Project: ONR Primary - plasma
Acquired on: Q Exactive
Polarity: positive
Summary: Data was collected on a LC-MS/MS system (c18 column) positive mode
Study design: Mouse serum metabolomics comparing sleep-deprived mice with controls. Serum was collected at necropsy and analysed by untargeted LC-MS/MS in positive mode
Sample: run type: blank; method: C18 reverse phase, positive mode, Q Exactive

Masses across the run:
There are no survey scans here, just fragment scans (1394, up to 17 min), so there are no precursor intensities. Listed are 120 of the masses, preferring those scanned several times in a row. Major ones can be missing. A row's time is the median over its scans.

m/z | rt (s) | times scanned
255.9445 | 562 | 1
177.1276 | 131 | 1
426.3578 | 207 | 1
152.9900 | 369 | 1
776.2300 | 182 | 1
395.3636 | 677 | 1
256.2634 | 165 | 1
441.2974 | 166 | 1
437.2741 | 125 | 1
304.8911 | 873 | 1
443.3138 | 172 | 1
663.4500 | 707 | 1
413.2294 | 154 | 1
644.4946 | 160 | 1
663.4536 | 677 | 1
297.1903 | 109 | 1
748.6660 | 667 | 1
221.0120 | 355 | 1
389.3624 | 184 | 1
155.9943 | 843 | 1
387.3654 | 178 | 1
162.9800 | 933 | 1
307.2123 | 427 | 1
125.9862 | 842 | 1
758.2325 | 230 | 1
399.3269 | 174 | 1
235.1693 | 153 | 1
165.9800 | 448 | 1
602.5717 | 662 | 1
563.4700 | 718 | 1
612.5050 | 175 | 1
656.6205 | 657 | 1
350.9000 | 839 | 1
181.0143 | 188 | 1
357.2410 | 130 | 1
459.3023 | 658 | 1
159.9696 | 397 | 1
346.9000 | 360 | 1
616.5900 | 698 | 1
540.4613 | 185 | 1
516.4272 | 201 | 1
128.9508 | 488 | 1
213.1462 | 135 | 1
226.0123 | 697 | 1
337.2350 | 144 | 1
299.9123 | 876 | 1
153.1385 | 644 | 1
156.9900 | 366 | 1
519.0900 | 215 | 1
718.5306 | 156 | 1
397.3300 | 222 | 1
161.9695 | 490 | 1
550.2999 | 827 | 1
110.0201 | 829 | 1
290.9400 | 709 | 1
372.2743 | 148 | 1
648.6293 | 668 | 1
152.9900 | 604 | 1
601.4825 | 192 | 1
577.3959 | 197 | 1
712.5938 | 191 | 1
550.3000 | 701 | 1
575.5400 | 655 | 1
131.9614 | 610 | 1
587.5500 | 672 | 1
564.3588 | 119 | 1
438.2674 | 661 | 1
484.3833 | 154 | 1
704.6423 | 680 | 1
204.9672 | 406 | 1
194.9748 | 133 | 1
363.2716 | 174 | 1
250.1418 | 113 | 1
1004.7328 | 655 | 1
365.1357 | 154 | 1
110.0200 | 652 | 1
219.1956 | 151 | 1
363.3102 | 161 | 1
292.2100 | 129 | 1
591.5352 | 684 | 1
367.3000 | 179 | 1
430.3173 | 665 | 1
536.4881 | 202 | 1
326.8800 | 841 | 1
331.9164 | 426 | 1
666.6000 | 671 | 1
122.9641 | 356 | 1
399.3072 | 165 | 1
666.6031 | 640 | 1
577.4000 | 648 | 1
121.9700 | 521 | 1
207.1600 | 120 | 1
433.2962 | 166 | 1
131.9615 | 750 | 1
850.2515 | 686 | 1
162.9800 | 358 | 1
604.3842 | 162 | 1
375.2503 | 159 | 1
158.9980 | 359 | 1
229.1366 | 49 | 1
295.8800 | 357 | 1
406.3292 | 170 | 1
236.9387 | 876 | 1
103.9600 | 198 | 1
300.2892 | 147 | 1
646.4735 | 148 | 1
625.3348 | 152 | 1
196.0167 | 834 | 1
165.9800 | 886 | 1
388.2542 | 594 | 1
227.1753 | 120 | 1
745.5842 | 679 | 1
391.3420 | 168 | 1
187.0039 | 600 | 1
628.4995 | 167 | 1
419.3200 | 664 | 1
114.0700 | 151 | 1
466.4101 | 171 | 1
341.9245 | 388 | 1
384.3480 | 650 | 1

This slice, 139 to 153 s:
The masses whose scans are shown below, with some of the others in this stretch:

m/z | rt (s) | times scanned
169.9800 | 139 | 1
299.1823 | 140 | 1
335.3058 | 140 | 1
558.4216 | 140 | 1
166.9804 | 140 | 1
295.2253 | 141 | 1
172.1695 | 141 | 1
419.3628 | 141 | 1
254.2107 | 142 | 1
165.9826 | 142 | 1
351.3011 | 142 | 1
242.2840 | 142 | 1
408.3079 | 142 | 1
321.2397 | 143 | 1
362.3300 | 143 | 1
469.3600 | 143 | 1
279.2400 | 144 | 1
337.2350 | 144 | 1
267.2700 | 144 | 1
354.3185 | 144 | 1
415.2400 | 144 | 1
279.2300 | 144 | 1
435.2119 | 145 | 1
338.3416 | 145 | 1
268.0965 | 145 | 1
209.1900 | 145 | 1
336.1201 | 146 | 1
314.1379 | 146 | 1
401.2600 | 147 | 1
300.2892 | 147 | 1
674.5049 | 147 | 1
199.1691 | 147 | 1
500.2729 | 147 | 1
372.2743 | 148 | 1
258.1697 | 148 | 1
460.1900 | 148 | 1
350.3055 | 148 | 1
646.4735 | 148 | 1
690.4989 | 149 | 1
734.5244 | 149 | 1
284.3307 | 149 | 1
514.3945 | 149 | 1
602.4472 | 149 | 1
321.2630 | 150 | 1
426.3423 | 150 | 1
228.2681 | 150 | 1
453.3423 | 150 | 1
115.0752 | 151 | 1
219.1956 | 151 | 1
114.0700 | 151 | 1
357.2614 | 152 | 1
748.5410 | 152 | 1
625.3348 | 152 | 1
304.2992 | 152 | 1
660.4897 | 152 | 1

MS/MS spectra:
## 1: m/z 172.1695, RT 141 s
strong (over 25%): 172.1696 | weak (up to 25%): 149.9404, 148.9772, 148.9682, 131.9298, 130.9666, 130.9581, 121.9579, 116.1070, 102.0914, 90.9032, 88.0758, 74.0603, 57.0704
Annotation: C10H22NO+; most likely C10H21NO as [M+H]+. No structure assigned.

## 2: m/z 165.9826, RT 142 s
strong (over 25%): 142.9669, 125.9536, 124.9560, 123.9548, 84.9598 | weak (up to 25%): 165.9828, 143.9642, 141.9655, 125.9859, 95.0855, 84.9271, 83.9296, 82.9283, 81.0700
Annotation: No confident formula. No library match.

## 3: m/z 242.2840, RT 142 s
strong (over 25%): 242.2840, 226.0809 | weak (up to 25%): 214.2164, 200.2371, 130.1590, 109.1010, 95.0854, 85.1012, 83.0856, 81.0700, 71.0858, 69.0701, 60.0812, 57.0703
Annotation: Composition C16H36N+; not identified further. Likely class: Organonitrogen compounds.
Fragment ions:
  m/z 242.2840 precursor
  m/z 200.2371 C13H30N+
  m/z 130.1590 C8H20N+
  m/z 85.1012 C6H13+
  m/z 83.0856 C6H11+
  m/z 71.0858 C5H11+
  m/z 69.0701 C5H9+
  m/z 60.0812 C3H10N+
  m/z 57.0703 C4H9+

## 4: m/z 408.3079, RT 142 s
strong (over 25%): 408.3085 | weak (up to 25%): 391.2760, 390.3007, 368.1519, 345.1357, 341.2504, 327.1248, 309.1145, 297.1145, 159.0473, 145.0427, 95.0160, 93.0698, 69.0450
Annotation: Fragments with one fitting formula: 93.0698 C7H9+, 69.0450 C3H5N2+. No confident formula. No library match.

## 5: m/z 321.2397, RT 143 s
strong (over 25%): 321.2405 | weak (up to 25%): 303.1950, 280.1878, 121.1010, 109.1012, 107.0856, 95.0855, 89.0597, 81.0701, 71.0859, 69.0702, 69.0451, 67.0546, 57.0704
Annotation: Ion formula probably C18H34NaO3+. The call may need more than this one scan.
Ranked candidates for C18H34O3 [M+Na]+:
  FA 18:1+1O, CCCCCCCCC1OC1CCCCCCCC(=O)O (23%)
  not listed (77%)
Fragment ions:
  m/z 321.2405 precursor
  m/z 121.1010 C9H13+
  m/z 109.1012 C8H13+
  m/z 107.0856 C8H11+
  m/z 95.0855 C7H11+
  m/z 81.0701 C6H9+
  m/z 71.0859 C5H11+
  m/z 69.0702 C5H9+
  m/z 67.0546 C5H7+
  m/z 57.0704 C4H9+

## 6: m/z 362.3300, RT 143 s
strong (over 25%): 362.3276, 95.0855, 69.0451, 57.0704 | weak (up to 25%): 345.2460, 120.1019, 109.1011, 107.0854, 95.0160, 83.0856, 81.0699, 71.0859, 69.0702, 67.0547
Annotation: Fragments with one fitting formula: 120.1019 C5H14NO2+, 109.1011 C8H13+, 107.0854 C8H11+, 95.0855 C7H11+, 83.0856 C6H11+, 81.0699 C6H9+, 71.0859 C5H11+, 69.0702 C5H9+, 69.0451 C3H5N2+, 67.0547 C5H7+, 57.0704 C4H9+. No confident formula. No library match.

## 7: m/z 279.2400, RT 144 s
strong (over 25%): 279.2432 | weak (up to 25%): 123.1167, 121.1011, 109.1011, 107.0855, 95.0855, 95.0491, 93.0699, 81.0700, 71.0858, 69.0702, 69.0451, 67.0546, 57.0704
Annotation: Fragments with one fitting formula: 71.0858 C5H11+, 69.0702 C5H9+, 69.0451 C3H5N2+, 67.0546 C5H7+, 57.0704 C4H9+. No confident formula. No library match.

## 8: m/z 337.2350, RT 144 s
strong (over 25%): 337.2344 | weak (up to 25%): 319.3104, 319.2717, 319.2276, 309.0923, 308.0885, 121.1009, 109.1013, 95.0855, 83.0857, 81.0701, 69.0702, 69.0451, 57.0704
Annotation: Ion formula probably C18H34NaO4+. The call may need more than this one scan.

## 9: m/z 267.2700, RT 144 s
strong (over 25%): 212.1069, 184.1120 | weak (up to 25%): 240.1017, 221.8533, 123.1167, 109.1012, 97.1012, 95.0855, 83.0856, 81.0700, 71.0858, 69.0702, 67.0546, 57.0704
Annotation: Fragments with one fitting formula: 123.1167 C9H15+, 109.1012 C8H13+, 97.1012 C7H13+, 95.0855 C7H11+, 83.0856 C6H11+, 81.0700 C6H9+, 69.0702 C5H9+, 67.0546 C5H7+, 57.0704 C4H9+. No confident formula. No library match.

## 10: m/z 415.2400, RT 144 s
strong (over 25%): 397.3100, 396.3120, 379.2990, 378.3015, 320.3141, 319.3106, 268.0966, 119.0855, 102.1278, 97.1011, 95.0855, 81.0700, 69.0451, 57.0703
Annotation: Fragments with one fitting formula: 119.0855 C9H11+, 102.1278 C6H16N+, 97.1011 C7H13+, 95.0855 C7H11+, 81.0700 C6H9+, 69.0451 C3H5N2+, 57.0703 C4H9+. No confident formula. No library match.

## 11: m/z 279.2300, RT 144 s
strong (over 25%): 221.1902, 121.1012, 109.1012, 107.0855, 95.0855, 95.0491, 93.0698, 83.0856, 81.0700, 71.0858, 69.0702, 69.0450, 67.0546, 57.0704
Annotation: Fragments with one fitting formula: 121.1012 C9H13+, 109.1012 C8H13+, 107.0855 C8H11+, 95.0855 C7H11+, 95.0491 C6H7O+, 93.0698 C7H9+, 83.0856 C6H11+, 81.0700 C6H9+, 71.0858 C5H11+, 69.0702 C5H9+, 69.0450 C3H5N2+, 67.0546 C5H7+, 57.0704 C4H9+. No confident formula. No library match.

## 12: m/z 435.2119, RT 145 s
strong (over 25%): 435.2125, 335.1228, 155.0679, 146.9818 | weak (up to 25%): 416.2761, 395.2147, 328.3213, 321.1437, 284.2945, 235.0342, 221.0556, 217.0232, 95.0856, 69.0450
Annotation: C18H37NaO8P+; most likely C18H37O8P as [M+Na]+. No structure assigned.
Ranked candidates for C18H37O8P [M+Na]+:
  bis(2-butoxyethyl) 2-(4-oxobutoxy)ethyl phosphate, CCCCOCCOP(=O)(OCCOCCCC)OCCOCCCC=O (39%)
  not listed (61%)
Fragment ions:
  m/z 435.2125 precursor
  m/z 335.1228 C12H25NaO7P+
  m/z 321.1437 C12H27NaO6P+
  m/z 235.0342 C6H13NaO6P+
  m/z 221.0556 C6H15NaO5P+
  m/z 217.0232 C6H11NaO5P+
  m/z 155.0679 C6H12NaO3+
  m/z 146.9818 C2H5NaO4P+
  m/z 95.0856 C7H11+

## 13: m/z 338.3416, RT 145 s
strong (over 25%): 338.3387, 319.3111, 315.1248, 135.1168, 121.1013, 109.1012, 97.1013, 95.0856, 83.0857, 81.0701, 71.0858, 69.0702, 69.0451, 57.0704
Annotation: Likely the lipid FA 22:1 amide (C22H43NO, [M+H]+).
Fragment ions:
  m/z 338.3387 precursor
  m/z 135.1168 C10H15+
  m/z 121.1013 C9H13+
  m/z 109.1012 C8H13+
  m/z 97.1013 C7H13+
  m/z 95.0856 C7H11+
  m/z 83.0857 C6H11+
  m/z 81.0701 C6H9+
  m/z 71.0858 C5H11+
  m/z 69.0702 C5H9+
  m/z 57.0704 C4H9+

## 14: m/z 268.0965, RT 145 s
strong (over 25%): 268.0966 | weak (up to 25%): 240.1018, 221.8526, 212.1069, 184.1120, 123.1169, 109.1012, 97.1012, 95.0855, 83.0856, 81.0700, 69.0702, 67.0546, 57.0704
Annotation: Ion formula probably C16H14NO3+. Possibly formed in the source.
Fragment ions:
  m/z 268.0966 precursor
  m/z 240.1018 C15H14NO2+
  m/z 212.1069 C14H14NO+
  m/z 184.1120 C13H14N+
  m/z 81.0700 C6H9+
  m/z 67.0546 C5H7+

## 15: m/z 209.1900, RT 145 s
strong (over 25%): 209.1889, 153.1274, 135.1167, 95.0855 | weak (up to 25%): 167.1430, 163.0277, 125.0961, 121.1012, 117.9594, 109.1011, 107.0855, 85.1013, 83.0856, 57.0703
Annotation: Composition C14H25O+; not identified further.
Fragment ions:
  m/z 209.1889 precursor
  m/z 167.1430 C11H19O+
  m/z 153.1274 C10H17O+
  m/z 135.1167 C10H15+
  m/z 125.0961 C8H13O+
  m/z 121.1012 C9H13+
  m/z 109.1011 C8H13+
  m/z 107.0855 C8H11+
  m/z 95.0855 C7H11+
  m/z 85.1013 C6H13+
  m/z 83.0856 C6H11+
  m/z 57.0703 C4H9+

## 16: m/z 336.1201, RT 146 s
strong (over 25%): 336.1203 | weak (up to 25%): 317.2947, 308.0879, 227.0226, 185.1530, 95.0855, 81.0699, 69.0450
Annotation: Composition C18H19NNaO4+; not identified further. Another ion of the same compound would help confirm this.

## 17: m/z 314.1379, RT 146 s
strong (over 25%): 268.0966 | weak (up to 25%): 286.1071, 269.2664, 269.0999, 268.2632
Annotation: Likely Coumarin 314, CCOC(=O)c1cc2cc3c4c(c2oc1=O)CCCN4CCC3 (C18H19NO4, [M+H]+).
Ranked candidates for C18H19NO4 [M+H]+:
  Coumarin 314, CCOC(=O)c1cc2cc3c4c(c2oc1=O)CCCN4CCC3 (86%)
  not listed (14%)
Fragment ions:
  m/z 286.1071 C16H16NO4+
  m/z 268.0966 C16H14NO3+

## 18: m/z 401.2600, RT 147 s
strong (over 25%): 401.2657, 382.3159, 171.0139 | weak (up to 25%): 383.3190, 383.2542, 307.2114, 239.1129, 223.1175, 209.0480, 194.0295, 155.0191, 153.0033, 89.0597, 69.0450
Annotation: Fragments with one fitting formula: 89.0597 C4H9O2+, 69.0450 C3H5N2+. No confident formula. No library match.

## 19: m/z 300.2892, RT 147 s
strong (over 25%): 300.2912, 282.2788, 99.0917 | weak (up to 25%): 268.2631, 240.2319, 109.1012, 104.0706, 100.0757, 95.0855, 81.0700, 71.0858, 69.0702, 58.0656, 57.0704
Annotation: C18H38NO2+; most likely C18H37NO2 as [M+H]+. No structure assigned.
Ranked candidates for C18H37NO2 [M+H]+:
  2-(2-hydroxyethylamino)hexadec-3-en-1-ol, CCCCCCCCCCCCC=CC(CO)NCCO (6%)
  5-hydroxy,3E-sphingosine, CCCCCCCCCCCCCC(O)C=CC(N)CO (4%)
  not listed (90%)
Fragment ions:
  m/z 300.2912 precursor
  m/z 282.2788 C18H36NO+
  m/z 268.2631 C17H34NO+
  m/z 240.2319 C15H30NO+
  m/z 109.1012 C8H13+
  m/z 104.0706 C4H10NO2+
  m/z 100.0757 C5H10NO+
  m/z 95.0855 C7H11+
  m/z 81.0700 C6H9+
  m/z 71.0858 C5H11+
  m/z 69.0702 C5H9+
  m/z 58.0656 C3H8N+
  m/z 57.0704 C4H9+

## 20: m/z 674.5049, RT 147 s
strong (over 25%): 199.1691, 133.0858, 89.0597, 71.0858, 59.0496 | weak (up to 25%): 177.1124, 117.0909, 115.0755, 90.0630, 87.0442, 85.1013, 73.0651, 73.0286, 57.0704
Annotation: [M+NH4]+ of C33H68O12; a weak lead is CCCCCCCCCCCOCCOCCOCCOCCOCCOCCOCCOCCOCCOCCOCCO or something close to it.
Fragment ions:
  m/z 199.1691 C12H23O2+
  m/z 177.1124 C8H17O4+
  m/z 133.0858 C6H13O3+
  m/z 117.0909 C6H13O2+
  m/z 115.0755 C6H11O2+
  m/z 89.0597 C4H9O2+
  m/z 87.0442 C4H7O2+
  m/z 85.1013 C6H13+
  m/z 73.0651 C4H9O+
  m/z 73.0286 C3H5O2+
  m/z 71.0858 C5H11+
  m/z 59.0496 C3H7O+
  m/z 57.0704 C4H9+

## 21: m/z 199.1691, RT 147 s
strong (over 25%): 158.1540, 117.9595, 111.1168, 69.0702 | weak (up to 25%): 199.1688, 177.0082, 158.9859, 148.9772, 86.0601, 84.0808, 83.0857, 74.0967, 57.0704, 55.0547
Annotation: Composition C12H23O2+; not identified further.
Ranked candidates for C12H22O2 [M+H]+:
  Citronellyl acetate, CC(=O)OCCC(C)CCC=C(C)C (19%)
  Citronellyloxyacetaldehyde, CC(C)=CCCC(C)CCOCC=O (10%)
  not listed (71%)
Fragment ions:
  m/z 199.1688 precursor
  m/z 111.1168 C8H15+
  m/z 83.0857 C6H11+
  m/z 69.0702 C5H9+
  m/z 57.0704 C4H9+
  m/z 55.0547 C4H7+

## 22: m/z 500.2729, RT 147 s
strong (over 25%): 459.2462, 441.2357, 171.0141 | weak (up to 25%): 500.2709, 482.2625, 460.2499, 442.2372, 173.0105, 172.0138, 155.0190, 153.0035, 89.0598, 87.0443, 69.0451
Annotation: Neutral losses: H2O to 482.2625. Fragments with one fitting formula: 89.0598 C4H9O2+, 87.0443 C4H7O2+, 69.0451 C3H5N2+. Tentative formulas, best first: C25H39N3NaO6+ 0.46. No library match.

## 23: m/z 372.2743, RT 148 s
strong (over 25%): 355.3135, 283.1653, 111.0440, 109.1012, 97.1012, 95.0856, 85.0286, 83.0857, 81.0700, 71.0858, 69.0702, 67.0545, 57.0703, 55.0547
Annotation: Ion formula probably C20H38NO5+.
Fragment ions:
  m/z 111.0440 C6H7O2+
  m/z 109.1012 C8H13+
  m/z 97.1012 C7H13+
  m/z 95.0856 C7H11+
  m/z 85.0286 C4H5O2+
  m/z 83.0857 C6H11+
  m/z 81.0700 C6H9+
  m/z 71.0858 C5H11+
  m/z 69.0702 C5H9+
  m/z 67.0545 C5H7+
  m/z 57.0703 C4H9+
  m/z 55.0547 C4H7+

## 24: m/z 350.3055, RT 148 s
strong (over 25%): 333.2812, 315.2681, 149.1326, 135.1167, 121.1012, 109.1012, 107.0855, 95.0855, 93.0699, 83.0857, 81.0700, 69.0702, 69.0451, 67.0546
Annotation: Composition C22H40NO2+; not identified further.
Fragment ions:
  m/z 315.2681 C22H35O+
  m/z 149.1326 C11H17+
  m/z 135.1167 C10H15+
  m/z 121.1012 C9H13+
  m/z 109.1012 C8H13+
  m/z 107.0855 C8H11+
  m/z 95.0855 C7H11+
  m/z 93.0699 C7H9+
  m/z 83.0857 C6H11+
  m/z 81.0700 C6H9+
  m/z 69.0702 C5H9+
  m/z 67.0546 C5H7+

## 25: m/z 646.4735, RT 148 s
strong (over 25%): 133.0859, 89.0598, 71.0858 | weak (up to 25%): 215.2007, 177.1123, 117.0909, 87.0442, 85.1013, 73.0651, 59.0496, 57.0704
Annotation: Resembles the [M+NH4]+ spectrum of Polidocanol (CCCCCCCCCCCCOCCOCCOCCOCCOCCOCCOCCOCCOCCO, m/z 600.4681); the precursor differs by +CH2O2. 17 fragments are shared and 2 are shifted. Likely C31H64O12, observed as [M+NH4]+. Treat the relationship as a lead only.
Fragment ions:
  m/z 215.2007 C13H27O2+
  m/z 177.1123 C8H17O4+
  m/z 133.0859 C6H13O3+
  m/z 117.0909 C6H13O2+
  m/z 89.0598 C4H9O2+
  m/z 87.0442 C4H7O2+
  m/z 85.1013 C6H13+
  m/z 73.0651 C4H9O+
  m/z 71.0858 C5H11+
  m/z 57.0704 C4H9+

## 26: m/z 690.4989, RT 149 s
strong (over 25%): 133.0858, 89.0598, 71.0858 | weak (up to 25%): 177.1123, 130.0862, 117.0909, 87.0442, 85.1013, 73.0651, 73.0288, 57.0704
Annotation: [M+NH4]+ of C33H68O13; best candidate, uncertain: CCCCCCCCCOCCOCCOCCOCCOCCOCCOCCOCCOCCOCCOCCOCCO. Likely class: Organooxygen compounds.
Ranked candidates for C33H68O13 [M+NH4]+:
  CCCCCCCCCOCCOCCOCCOCCOCCOCCOCCOCCOCCOCCOCCOCCO (53%)
  not listed (47%)
Fragment ions:
  m/z 177.1123 C8H17O4+
  m/z 133.0858 C6H13O3+
  m/z 117.0909 C6H13O2+
  m/z 89.0598 C4H9O2+
  m/z 87.0442 C4H7O2+
  m/z 85.1013 C6H13+
  m/z 73.0651 C4H9O+
  m/z 73.0288 C3H5O2+
  m/z 71.0858 C5H11+
  m/z 57.0704 C4H9+

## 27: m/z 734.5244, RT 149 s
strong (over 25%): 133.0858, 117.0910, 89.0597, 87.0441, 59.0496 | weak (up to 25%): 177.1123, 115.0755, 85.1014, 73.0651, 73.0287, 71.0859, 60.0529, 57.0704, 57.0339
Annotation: Fragments with one fitting formula: 133.0858 C6H13O3+, 117.0910 C6H13O2+, 115.0755 C6H11O2+, 89.0597 C4H9O2+, 87.0441 C4H7O2+, 85.1014 C6H13+, 73.0651 C4H9O+, 73.0287 C3H5O2+, 71.0859 C5H11+, 59.0496 C3H7O+, 57.0704 C4H9+, 57.0339 C3H5O+. Commonly read as 133.0858 (polyethylene glycol unit), 89.0597 (polyethylene glycol unit), though other structures fit. No confident formula. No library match.

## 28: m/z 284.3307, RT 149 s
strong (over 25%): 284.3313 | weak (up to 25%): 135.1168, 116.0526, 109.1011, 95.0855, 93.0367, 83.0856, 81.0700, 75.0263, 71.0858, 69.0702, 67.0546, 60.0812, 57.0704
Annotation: Fragments with one fitting formula: 83.0856 C6H11+, 81.0700 C6H9+, 71.0858 C5H11+, 69.0702 C5H9+, 67.0546 C5H7+, 60.0812 C3H10N+, 57.0704 C4H9+. No confident formula. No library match.

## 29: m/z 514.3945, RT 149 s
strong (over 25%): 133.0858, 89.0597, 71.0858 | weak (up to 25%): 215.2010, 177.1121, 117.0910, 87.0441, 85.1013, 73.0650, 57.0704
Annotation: C25H56NO9+; most likely C25H52O9 as [M+NH4]+. No structure assigned.
Ranked candidates for C25H52O9 [M+NH4]+:
  CCCCCCCCCOCCOCCOCCOCCOCCOCCOCCOCCO (46%)
  CC(C)CCCCCCOCCOCCOCCOCCOCCOCCOCCOCCO (in silico) (3%)
  not listed (51%)
Fragment ions:
  m/z 215.2010 C13H27O2+
  m/z 177.1121 C8H17O4+
  m/z 133.0858 C6H13O3+
  m/z 117.0910 C6H13O2+
  m/z 89.0597 C4H9O2+
  m/z 87.0441 C4H7O2+
  m/z 85.1013 C6H13+
  m/z 73.0650 C4H9O+
  m/z 71.0858 C5H11+
  m/z 57.0704 C4H9+

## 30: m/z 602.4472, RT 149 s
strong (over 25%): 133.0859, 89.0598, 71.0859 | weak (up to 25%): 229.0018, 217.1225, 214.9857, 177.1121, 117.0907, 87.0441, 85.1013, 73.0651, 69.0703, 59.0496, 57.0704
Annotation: [M+NH4]+ of C29H60O11; best candidate, uncertain: CCCCCCCCCOCCOCCOCCOCCOCCOCCOCCOCCOCCOCCO.
Ranked candidates for C29H60O11 [M+NH4]+:
  CCCCCCCCCOCCOCCOCCOCCOCCOCCOCCOCCOCCOCCO (59%)
  not listed (41%)
Fragment ions:
  m/z 217.1225 C14H17O2+
  m/z 177.1121 C8H17O4+
  m/z 133.0859 C6H13O3+
  m/z 117.0907 C6H13O2+
  m/z 89.0598 C4H9O2+
  m/z 87.0441 C4H7O2+
  m/z 85.1013 C6H13+
  m/z 73.0651 C4H9O+
  m/z 71.0859 C5H11+
  m/z 69.0703 C5H9+
  m/z 59.0496 C3H7O+
  m/z 57.0704 C4H9+

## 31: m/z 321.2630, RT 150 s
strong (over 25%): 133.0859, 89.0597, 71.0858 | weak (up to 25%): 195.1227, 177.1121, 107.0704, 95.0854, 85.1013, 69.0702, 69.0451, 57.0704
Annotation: C17H37O5+; most likely C17H36O5 as [M+H]+. No structure assigned.
Fragment ions:
  m/z 195.1227 C8H19O5+
  m/z 107.0704 C4H11O3+
  m/z 95.0854 C7H11+
  m/z 85.1013 C6H13+
  m/z 71.0858 C5H11+
  m/z 69.0702 C5H9+
  m/z 57.0704 C4H9+

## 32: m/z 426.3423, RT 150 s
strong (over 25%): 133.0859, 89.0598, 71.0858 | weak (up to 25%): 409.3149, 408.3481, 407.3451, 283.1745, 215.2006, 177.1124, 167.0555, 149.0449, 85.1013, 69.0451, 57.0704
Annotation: [M+NH4]+ of C21H44O7; a weak lead is CCCCCCCCCOCCOCCOCCOCCOCCOCCO or something close to it.
Ranked candidates for C21H44O7 [M+NH4]+:
  CCCCCCCCCOCCOCCOCCOCCOCCOCCO (37%)
  CC(C)CCCCCCOCCOCCOCCOCCOCCOCCO (in silico) (4%)
  not listed (59%)
Fragment ions:
  m/z 409.3149 C21H45O7+
  m/z 283.1745 C12H27O7+
  m/z 215.2006 C13H27O2+
  m/z 177.1124 C8H17O4+
  m/z 167.0555 C5H11O6+
  m/z 149.0449 C5H9O5+
  m/z 133.0859 C6H13O3+
  m/z 89.0598 C4H9O2+
  m/z 85.1013 C6H13+
  m/z 71.0858 C5H11+
  m/z 57.0704 C4H9+

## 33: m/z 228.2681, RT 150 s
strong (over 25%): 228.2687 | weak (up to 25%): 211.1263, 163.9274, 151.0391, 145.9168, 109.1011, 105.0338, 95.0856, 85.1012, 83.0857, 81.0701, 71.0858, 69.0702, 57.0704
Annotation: Ion formula probably C15H34N+.
Fragment ions:
  m/z 228.2687 precursor
  m/z 85.1012 C6H13+
  m/z 83.0857 C6H11+
  m/z 71.0858 C5H11+
  m/z 69.0702 C5H9+
  m/z 57.0704 C4H9+

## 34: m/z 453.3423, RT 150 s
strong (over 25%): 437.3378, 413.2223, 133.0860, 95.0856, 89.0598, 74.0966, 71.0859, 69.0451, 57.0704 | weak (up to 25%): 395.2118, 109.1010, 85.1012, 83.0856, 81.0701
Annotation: Fragments with one fitting formula: 133.0860 C6H13O3+, 109.1010 C8H13+, 95.0856 C7H11+, 89.0598 C4H9O2+, 85.1012 C6H13+, 83.0856 C6H11+, 81.0701 C6H9+, 74.0966 C4H12N+, 71.0859 C5H11+, 69.0451 C3H5N2+, 57.0704 C4H9+. Commonly read as 133.0860 (polyethylene glycol unit), 89.0598 (polyethylene glycol unit), though other structures fit. No confident formula. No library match.

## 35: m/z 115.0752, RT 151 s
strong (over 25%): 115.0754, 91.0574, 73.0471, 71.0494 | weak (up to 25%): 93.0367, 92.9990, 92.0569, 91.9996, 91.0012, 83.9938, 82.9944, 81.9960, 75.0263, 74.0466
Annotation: C6H11O2+; most likely C6H10O2 as [M+H]+. No structure assigned.

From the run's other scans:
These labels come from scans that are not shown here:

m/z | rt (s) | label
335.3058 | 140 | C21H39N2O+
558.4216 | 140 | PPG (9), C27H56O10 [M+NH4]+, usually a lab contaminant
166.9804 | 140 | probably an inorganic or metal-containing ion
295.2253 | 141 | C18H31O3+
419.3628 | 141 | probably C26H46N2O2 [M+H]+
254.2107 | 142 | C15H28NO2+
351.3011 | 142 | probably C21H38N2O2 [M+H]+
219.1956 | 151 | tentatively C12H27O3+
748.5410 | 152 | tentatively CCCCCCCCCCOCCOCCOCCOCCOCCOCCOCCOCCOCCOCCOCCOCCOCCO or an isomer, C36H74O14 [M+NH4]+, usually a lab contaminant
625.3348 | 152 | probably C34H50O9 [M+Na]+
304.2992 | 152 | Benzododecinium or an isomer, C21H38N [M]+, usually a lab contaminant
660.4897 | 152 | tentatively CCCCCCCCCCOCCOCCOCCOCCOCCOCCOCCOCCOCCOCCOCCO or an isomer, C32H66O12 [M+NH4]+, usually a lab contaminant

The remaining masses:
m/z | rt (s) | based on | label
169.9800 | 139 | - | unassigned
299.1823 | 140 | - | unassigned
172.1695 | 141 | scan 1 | probably C10H21NO [M+H]+
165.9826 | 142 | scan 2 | unassigned
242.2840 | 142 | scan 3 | C16H36N+
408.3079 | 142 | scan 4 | unassigned
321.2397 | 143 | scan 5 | tentatively C18H34NaO3+
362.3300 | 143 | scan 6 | unassigned
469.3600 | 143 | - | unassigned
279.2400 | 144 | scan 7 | unassigned
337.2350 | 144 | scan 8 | tentatively C18H34NaO4+
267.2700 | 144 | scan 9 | unassigned
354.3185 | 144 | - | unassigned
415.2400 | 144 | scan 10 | unassigned
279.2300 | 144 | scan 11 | unassigned
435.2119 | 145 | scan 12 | probably C18H37O8P [M+Na]+
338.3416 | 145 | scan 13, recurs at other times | likely FA 22:1 amide, C22H43NO [M+H]+, usually a lab contaminant (perhaps background, or a peak's tail)
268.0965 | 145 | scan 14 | tentatively C16H14NO3+
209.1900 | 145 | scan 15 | C14H25O+
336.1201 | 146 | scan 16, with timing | probably [M+Na]+ of the molecule that gives 314.1379 (likely Coumarin 314), usually a lab contaminant
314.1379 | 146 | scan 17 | likely Coumarin 314, C18H19NO4 [M+H]+, usually a lab contaminant
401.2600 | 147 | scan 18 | unassigned
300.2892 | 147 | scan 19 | probably C18H37NO2 [M+H]+
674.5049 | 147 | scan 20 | tentatively CCCCCCCCCCCOCCOCCOCCOCCOCCOCCOCCOCCOCCOCCOCCO or an isomer, C33H68O12 [M+NH4]+, usually a lab contaminant
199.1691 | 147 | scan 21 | C12H23O2+
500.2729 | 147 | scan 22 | unassigned
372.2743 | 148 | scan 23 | tentatively C20H38NO5+
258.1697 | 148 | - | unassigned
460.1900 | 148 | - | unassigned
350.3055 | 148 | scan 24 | C22H40NO2+
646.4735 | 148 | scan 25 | probably C31H64O12 [M+NH4]+, in a PEG-type series, so probably a contaminant
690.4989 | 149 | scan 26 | tentatively CCCCCCCCCOCCOCCOCCOCCOCCOCCOCCOCCOCCOCCOCCOCCO, C33H68O13 [M+NH4]+, usually a lab contaminant
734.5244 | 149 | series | probably a PEG-type polymer or detergent, one of a series with steps of C2H4O
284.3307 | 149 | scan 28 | unassigned
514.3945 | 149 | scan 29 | probably C25H52O9 [M+NH4]+, in a PEG-type series, so probably a contaminant
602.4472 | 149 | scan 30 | tentatively CCCCCCCCCOCCOCCOCCOCCOCCOCCOCCOCCOCCOCCO, C29H60O11 [M+NH4]+, usually a lab contaminant
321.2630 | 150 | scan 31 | probably C17H36O5 [M+H]+
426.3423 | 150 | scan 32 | tentatively CCCCCCCCCOCCOCCOCCOCCOCCOCCO or an isomer, C21H44O7 [M+NH4]+, usually a lab contaminant
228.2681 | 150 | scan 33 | tentatively C15H34N+
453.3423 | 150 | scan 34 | unassigned
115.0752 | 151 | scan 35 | probably C6H10O2 [M+H]+
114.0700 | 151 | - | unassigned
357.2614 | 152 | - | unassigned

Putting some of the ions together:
- At 146 s, 2 masses probably come from one molecule, likely Coumarin 314 (C18H19NO4), usually a lab contaminant: 314.1379 [M+H]+ and 336.1201 [M+Na]+.